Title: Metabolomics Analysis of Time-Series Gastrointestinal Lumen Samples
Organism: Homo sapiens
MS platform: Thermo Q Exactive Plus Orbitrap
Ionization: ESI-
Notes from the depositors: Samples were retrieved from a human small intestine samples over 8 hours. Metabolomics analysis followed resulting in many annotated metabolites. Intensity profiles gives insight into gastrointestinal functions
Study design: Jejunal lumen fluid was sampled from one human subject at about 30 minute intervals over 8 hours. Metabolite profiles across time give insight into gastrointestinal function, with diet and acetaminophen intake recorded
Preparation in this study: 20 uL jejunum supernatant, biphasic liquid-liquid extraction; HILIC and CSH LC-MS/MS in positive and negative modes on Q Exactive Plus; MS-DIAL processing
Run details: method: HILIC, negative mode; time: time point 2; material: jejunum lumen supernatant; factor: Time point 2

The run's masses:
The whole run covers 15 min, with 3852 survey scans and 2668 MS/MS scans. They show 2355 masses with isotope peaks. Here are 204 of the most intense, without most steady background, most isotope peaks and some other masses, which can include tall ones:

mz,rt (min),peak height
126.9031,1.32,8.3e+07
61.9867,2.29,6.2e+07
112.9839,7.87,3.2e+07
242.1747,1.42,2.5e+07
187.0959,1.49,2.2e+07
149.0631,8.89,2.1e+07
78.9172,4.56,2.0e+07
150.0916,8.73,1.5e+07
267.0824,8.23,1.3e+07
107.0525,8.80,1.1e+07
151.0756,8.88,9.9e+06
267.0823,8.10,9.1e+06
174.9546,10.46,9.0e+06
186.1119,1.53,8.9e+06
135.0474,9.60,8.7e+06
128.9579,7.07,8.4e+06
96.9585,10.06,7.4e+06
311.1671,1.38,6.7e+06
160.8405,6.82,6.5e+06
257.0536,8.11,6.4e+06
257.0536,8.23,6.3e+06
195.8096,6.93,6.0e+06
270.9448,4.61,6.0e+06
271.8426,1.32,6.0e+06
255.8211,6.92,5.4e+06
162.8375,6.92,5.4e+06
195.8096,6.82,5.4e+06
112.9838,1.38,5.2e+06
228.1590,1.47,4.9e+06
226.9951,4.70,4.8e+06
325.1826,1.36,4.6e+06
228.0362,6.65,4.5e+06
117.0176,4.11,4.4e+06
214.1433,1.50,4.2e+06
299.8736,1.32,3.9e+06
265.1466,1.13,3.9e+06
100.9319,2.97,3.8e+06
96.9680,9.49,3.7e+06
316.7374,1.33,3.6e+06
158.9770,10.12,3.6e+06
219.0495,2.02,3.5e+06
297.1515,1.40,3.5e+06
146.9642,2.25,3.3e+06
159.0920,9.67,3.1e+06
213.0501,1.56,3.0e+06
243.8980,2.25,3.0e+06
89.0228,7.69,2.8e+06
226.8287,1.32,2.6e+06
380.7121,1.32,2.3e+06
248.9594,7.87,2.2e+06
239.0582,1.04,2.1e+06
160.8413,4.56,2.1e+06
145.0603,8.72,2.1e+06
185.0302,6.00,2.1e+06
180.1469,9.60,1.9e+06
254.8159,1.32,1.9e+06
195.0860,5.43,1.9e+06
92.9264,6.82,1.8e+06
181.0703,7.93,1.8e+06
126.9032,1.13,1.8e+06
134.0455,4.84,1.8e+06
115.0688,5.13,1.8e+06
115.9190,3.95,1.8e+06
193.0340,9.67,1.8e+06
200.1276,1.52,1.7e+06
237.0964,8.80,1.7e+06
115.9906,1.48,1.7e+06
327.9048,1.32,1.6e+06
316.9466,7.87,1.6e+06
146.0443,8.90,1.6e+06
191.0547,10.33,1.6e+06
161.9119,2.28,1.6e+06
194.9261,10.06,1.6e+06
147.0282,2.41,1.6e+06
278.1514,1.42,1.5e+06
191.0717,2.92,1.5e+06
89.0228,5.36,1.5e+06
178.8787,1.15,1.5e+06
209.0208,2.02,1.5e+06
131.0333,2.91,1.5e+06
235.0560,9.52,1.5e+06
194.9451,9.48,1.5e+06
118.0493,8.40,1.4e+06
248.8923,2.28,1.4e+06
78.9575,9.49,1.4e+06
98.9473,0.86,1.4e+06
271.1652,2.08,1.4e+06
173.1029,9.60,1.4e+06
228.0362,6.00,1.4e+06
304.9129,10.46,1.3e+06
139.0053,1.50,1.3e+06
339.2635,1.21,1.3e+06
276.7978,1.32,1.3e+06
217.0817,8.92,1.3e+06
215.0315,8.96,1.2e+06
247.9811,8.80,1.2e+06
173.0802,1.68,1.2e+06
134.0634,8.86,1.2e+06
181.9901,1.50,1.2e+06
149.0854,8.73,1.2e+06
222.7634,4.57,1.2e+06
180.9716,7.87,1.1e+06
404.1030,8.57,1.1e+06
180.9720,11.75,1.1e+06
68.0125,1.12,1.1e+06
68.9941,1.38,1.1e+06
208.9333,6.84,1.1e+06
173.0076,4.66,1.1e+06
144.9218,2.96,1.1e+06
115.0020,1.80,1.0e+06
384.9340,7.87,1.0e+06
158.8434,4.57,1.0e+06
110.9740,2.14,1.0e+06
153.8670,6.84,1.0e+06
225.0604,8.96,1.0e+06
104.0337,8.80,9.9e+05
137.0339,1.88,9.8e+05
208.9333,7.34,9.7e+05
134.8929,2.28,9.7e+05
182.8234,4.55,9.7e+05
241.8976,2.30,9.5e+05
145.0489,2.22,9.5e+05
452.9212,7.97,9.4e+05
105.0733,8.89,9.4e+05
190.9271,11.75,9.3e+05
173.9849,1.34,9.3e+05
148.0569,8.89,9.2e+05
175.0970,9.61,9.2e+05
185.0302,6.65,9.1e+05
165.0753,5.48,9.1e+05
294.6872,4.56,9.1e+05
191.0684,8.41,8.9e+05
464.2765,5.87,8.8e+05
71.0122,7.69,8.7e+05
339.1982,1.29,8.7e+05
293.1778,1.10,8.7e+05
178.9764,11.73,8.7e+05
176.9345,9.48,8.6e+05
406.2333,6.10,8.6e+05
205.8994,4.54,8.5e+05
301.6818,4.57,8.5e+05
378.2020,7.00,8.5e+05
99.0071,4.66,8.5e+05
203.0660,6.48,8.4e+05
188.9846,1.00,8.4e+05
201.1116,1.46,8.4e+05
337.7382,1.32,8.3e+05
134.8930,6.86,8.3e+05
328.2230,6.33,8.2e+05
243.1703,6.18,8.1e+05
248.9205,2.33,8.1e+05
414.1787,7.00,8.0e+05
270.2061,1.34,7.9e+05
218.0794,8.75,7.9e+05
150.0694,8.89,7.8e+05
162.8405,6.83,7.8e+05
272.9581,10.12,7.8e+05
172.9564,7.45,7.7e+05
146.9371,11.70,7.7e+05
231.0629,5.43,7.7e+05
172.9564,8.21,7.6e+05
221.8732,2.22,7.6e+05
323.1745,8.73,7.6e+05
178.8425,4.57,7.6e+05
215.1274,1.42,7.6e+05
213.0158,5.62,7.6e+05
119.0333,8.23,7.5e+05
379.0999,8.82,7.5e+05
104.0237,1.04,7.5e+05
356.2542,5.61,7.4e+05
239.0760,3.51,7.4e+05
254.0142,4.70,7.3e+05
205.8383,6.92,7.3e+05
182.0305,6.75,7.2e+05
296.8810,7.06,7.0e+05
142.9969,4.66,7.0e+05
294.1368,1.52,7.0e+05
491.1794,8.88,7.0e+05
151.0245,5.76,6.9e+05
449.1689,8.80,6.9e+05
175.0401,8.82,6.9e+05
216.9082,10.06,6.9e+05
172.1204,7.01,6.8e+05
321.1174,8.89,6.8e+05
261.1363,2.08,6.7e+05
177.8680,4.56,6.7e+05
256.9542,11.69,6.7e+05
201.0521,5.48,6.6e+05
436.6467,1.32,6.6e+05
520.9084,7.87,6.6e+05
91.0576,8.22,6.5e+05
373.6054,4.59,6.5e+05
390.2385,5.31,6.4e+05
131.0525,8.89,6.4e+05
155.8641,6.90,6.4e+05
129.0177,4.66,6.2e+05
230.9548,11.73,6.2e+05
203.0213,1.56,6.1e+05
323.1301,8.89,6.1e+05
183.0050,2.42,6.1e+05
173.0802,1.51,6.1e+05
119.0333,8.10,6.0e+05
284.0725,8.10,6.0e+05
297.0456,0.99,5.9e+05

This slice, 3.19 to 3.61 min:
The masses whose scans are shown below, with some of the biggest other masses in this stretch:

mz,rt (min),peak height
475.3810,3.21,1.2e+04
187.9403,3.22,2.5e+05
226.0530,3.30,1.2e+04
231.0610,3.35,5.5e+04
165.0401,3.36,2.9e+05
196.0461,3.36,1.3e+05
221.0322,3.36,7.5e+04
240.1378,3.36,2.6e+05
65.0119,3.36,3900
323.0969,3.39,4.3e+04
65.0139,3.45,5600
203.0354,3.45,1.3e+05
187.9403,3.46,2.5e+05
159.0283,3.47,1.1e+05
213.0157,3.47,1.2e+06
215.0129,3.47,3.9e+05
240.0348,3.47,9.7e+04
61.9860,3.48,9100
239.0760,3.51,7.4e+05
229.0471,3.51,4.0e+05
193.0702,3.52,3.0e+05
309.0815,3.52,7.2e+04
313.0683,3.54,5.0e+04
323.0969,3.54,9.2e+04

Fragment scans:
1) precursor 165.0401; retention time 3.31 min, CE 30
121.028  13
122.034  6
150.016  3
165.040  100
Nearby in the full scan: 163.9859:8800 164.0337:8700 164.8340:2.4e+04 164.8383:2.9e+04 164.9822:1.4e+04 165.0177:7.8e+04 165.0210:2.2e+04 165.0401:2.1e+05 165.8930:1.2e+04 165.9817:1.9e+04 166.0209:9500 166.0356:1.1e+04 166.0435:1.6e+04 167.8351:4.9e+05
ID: Likely formula C6H6N4O2 ([M-H]-, ion C6H5N4O2-).
Possible structures for C6H6N4O2 [M-H]- (probability): 7-methylxanthine, Cn1cnc2nc(O)nc(O)c21: 27%; 3-Methylxanthine, Cn1c(=O)[nH]c(=O)c2[nH]cnc21: 4%; not listed: 69%

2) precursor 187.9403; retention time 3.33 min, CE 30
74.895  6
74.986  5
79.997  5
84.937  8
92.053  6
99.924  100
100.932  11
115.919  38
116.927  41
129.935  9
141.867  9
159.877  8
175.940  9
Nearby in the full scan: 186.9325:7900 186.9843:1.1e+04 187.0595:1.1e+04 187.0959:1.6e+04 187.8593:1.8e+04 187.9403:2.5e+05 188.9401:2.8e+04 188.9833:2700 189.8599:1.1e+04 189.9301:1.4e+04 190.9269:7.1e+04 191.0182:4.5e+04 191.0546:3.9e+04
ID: Reads as inorganic or metal-containing ion.

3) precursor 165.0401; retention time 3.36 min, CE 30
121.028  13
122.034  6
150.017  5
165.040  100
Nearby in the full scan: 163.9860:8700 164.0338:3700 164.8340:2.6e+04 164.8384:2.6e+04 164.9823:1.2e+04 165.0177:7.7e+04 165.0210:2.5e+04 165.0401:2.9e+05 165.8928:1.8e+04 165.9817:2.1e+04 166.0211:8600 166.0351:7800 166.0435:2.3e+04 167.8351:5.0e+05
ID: Likely formula C6H6N4O2 ([M-H]-, ion C6H5N4O2-).
Fragment ions: m/z 165.040 C6H5N4O2- precursor; m/z 122.034 C5H4N3O-
Possible structures for C6H6N4O2 [M-H]- (probability): 7-methylxanthine, Cn1cnc2nc(O)nc(O)c21: 27%; 3-Methylxanthine, Cn1c(=O)[nH]c(=O)c2[nH]cnc21: 4%; not listed: 69%

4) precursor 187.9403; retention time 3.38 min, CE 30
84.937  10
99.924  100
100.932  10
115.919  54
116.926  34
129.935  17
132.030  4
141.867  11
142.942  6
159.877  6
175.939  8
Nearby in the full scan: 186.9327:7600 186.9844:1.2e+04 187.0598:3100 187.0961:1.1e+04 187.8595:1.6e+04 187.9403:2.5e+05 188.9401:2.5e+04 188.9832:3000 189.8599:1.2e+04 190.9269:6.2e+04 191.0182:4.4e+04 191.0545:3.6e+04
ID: Reads as inorganic or metal-containing ion.

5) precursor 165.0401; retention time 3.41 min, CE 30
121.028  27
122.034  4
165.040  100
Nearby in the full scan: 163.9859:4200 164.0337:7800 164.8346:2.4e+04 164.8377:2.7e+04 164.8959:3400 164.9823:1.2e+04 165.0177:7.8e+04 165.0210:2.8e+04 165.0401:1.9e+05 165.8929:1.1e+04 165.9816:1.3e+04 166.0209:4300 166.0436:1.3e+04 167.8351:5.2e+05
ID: Likely formula C6H6N4O2 ([M-H]-, ion C6H5N4O2-). This scan alone may not settle the call.
Fragment ions: m/z 165.040 C6H5N4O2- precursor; m/z 122.034 C5H4N3O-
Possible structures for C6H6N4O2 [M-H]- (probability): 7-methylxanthine, Cn1cnc2nc(O)nc(O)c21: 22%; 3-Methylxanthine, Cn1c(=O)[nH]c(=O)c2[nH]cnc21: 3%; not listed: 75%

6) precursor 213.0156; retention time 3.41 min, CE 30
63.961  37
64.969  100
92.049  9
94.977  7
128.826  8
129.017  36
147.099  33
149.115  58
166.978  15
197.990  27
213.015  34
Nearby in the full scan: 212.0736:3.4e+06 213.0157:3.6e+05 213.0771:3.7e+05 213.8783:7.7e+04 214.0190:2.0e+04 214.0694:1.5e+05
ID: Composition C6H10ClO6-; not identified further. This scan alone may not settle the call. The spectrum may be mixed.

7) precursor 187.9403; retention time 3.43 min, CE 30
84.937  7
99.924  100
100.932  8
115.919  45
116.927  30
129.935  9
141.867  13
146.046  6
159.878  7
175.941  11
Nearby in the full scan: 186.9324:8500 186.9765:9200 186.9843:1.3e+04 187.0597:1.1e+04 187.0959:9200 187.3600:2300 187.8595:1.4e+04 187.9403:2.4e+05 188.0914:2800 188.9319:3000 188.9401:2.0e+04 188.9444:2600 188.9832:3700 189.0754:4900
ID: Reads as inorganic or metal-containing ion.

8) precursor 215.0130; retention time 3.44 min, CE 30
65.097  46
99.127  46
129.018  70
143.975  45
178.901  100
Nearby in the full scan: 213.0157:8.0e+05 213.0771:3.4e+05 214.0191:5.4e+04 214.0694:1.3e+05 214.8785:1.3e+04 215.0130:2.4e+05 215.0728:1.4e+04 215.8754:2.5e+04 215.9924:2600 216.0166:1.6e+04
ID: Tentative composition C6H10ClO6-. The selected precursor is its M+2 isotope peak.

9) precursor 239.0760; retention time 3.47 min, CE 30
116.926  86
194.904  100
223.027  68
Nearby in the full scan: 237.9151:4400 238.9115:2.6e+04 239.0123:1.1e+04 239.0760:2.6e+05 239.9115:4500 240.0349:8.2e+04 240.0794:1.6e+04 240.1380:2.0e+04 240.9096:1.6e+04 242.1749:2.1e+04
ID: Tentative composition C8H15O8-. Some main peaks are unassigned, so the spectrum may be mixed.

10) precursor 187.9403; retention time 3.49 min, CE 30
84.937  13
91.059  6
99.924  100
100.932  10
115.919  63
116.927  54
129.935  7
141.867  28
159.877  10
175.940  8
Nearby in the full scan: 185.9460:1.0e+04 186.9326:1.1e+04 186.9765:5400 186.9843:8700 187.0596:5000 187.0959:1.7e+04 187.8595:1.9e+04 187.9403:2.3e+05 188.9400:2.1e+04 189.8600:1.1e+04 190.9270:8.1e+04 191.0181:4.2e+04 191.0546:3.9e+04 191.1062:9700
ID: Reads as inorganic or metal-containing ion.

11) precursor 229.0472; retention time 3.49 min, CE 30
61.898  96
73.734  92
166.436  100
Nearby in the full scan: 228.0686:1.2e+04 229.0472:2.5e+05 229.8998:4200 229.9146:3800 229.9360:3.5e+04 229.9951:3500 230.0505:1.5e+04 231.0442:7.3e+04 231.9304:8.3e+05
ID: Elutes with scan 9, and together they fit one molecule, C7H14O6, as [M+HCOO]- there and [M+Cl]- here. So this ion is probably C7H14ClO6-.

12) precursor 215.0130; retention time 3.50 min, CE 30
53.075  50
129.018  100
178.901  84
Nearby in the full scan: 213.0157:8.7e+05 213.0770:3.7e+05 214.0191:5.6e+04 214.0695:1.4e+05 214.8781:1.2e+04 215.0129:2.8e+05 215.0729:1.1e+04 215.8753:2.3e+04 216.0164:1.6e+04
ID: Tentative composition C6H10ClO6-. The selected precursor is its M+2 isotope peak.

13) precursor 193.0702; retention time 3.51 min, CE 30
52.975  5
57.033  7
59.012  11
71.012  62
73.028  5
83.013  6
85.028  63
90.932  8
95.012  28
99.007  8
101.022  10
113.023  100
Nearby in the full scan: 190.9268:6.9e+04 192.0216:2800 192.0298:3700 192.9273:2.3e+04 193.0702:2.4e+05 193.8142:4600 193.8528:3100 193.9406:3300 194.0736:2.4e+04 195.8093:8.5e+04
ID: Comes out with scan 9, and the two masses fit one molecule, C7H14O6, as [M+HCOO]- there and [M-H]- here. C7H14O6, [M-H]-: Methyl beta-galactoside or an isomer (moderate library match). O(C)C1OC(CO)C(O)C(O)C1O. (Organooxygen compounds).
Fragment ions: m/z 113.023 C5H5O3-; m/z 101.022 C4H5O3-; m/z 99.007 C4H3O3-; m/z 95.012 C5H3O2-; m/z 85.028 C4H5O2-; m/z 83.013 C4H3O2-; m/z 73.028 C3H5O2-; m/z 71.012 C3H3O2-; m/z 59.012 C2H3O2-; m/z 57.033 C3H5O-

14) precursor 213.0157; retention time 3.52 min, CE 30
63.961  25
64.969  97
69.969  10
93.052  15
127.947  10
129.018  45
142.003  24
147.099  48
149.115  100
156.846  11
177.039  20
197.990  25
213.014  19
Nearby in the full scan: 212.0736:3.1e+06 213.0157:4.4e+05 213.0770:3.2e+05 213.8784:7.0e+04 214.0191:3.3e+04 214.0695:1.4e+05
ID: Composition C6H10ClO6-; not identified further. This scan alone may not settle the call.

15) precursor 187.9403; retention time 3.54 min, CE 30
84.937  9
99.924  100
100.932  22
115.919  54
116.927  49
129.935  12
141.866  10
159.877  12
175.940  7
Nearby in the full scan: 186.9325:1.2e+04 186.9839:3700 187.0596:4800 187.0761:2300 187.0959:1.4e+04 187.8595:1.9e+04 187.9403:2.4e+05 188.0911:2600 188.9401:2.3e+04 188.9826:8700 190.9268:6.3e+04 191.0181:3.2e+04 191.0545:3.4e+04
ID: Reads as inorganic or metal-containing ion.

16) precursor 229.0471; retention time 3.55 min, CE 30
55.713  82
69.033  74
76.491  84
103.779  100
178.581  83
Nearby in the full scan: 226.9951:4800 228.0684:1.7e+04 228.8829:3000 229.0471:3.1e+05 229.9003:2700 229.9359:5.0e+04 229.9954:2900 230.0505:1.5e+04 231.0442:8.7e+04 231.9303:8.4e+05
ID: Appears at about the same time as scan 13, and the two masses fit one molecule, C7H14O6, as [M-H]- there and [M+Cl]- here. That would make the ion C7H14ClO6-.

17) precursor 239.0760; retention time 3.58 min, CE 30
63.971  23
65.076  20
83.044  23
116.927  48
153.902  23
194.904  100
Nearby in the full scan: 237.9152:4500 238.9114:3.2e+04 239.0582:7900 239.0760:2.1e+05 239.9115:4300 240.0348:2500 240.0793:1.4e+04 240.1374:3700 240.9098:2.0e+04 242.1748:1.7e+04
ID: Elutes with scan 13, and together they fit one molecule, C7H14O6, as [M-H]- there and [M+HCOO]- here. So this ion is probably C8H15O8-.

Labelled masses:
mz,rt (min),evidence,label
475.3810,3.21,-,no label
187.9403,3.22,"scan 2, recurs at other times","probably an inorganic or metal-containing ion (perhaps background, or a peak's tail)"
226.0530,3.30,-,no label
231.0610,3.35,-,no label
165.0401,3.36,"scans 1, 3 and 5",probably C6H6N4O2 [M-H]-
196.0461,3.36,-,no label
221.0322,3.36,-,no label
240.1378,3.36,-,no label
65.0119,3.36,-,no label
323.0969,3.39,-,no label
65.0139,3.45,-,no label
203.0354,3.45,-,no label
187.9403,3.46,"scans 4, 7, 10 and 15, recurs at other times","probably an inorganic or metal-containing ion (perhaps background, or a peak's tail)"
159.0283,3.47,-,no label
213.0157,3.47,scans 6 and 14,probably C6H10ClO6- (the spectrum may be mixed)
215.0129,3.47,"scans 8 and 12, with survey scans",probably an isotope peak of 213.0157
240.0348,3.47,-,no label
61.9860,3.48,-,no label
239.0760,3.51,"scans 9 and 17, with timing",probably [M+HCOO]- of the molecule that gives 193.0702 (tentatively Methyl beta-galactoside or an isomer)
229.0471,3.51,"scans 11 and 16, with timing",probably [M+Cl]- of the molecule that gives 193.0702 (tentatively Methyl beta-galactoside or an isomer)
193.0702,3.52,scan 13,"tentatively Methyl beta-galactoside or an isomer, C7H14O6 [M-H]-"
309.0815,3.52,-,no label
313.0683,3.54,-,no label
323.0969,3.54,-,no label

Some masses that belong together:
- At 3.52 min, 3 masses probably come from one molecule, tentatively Methyl beta-galactoside or an isomer (C7H14O6): 193.0702 [M-H]-, 239.0760 [M+HCOO]- and 229.0471 [M+Cl]-.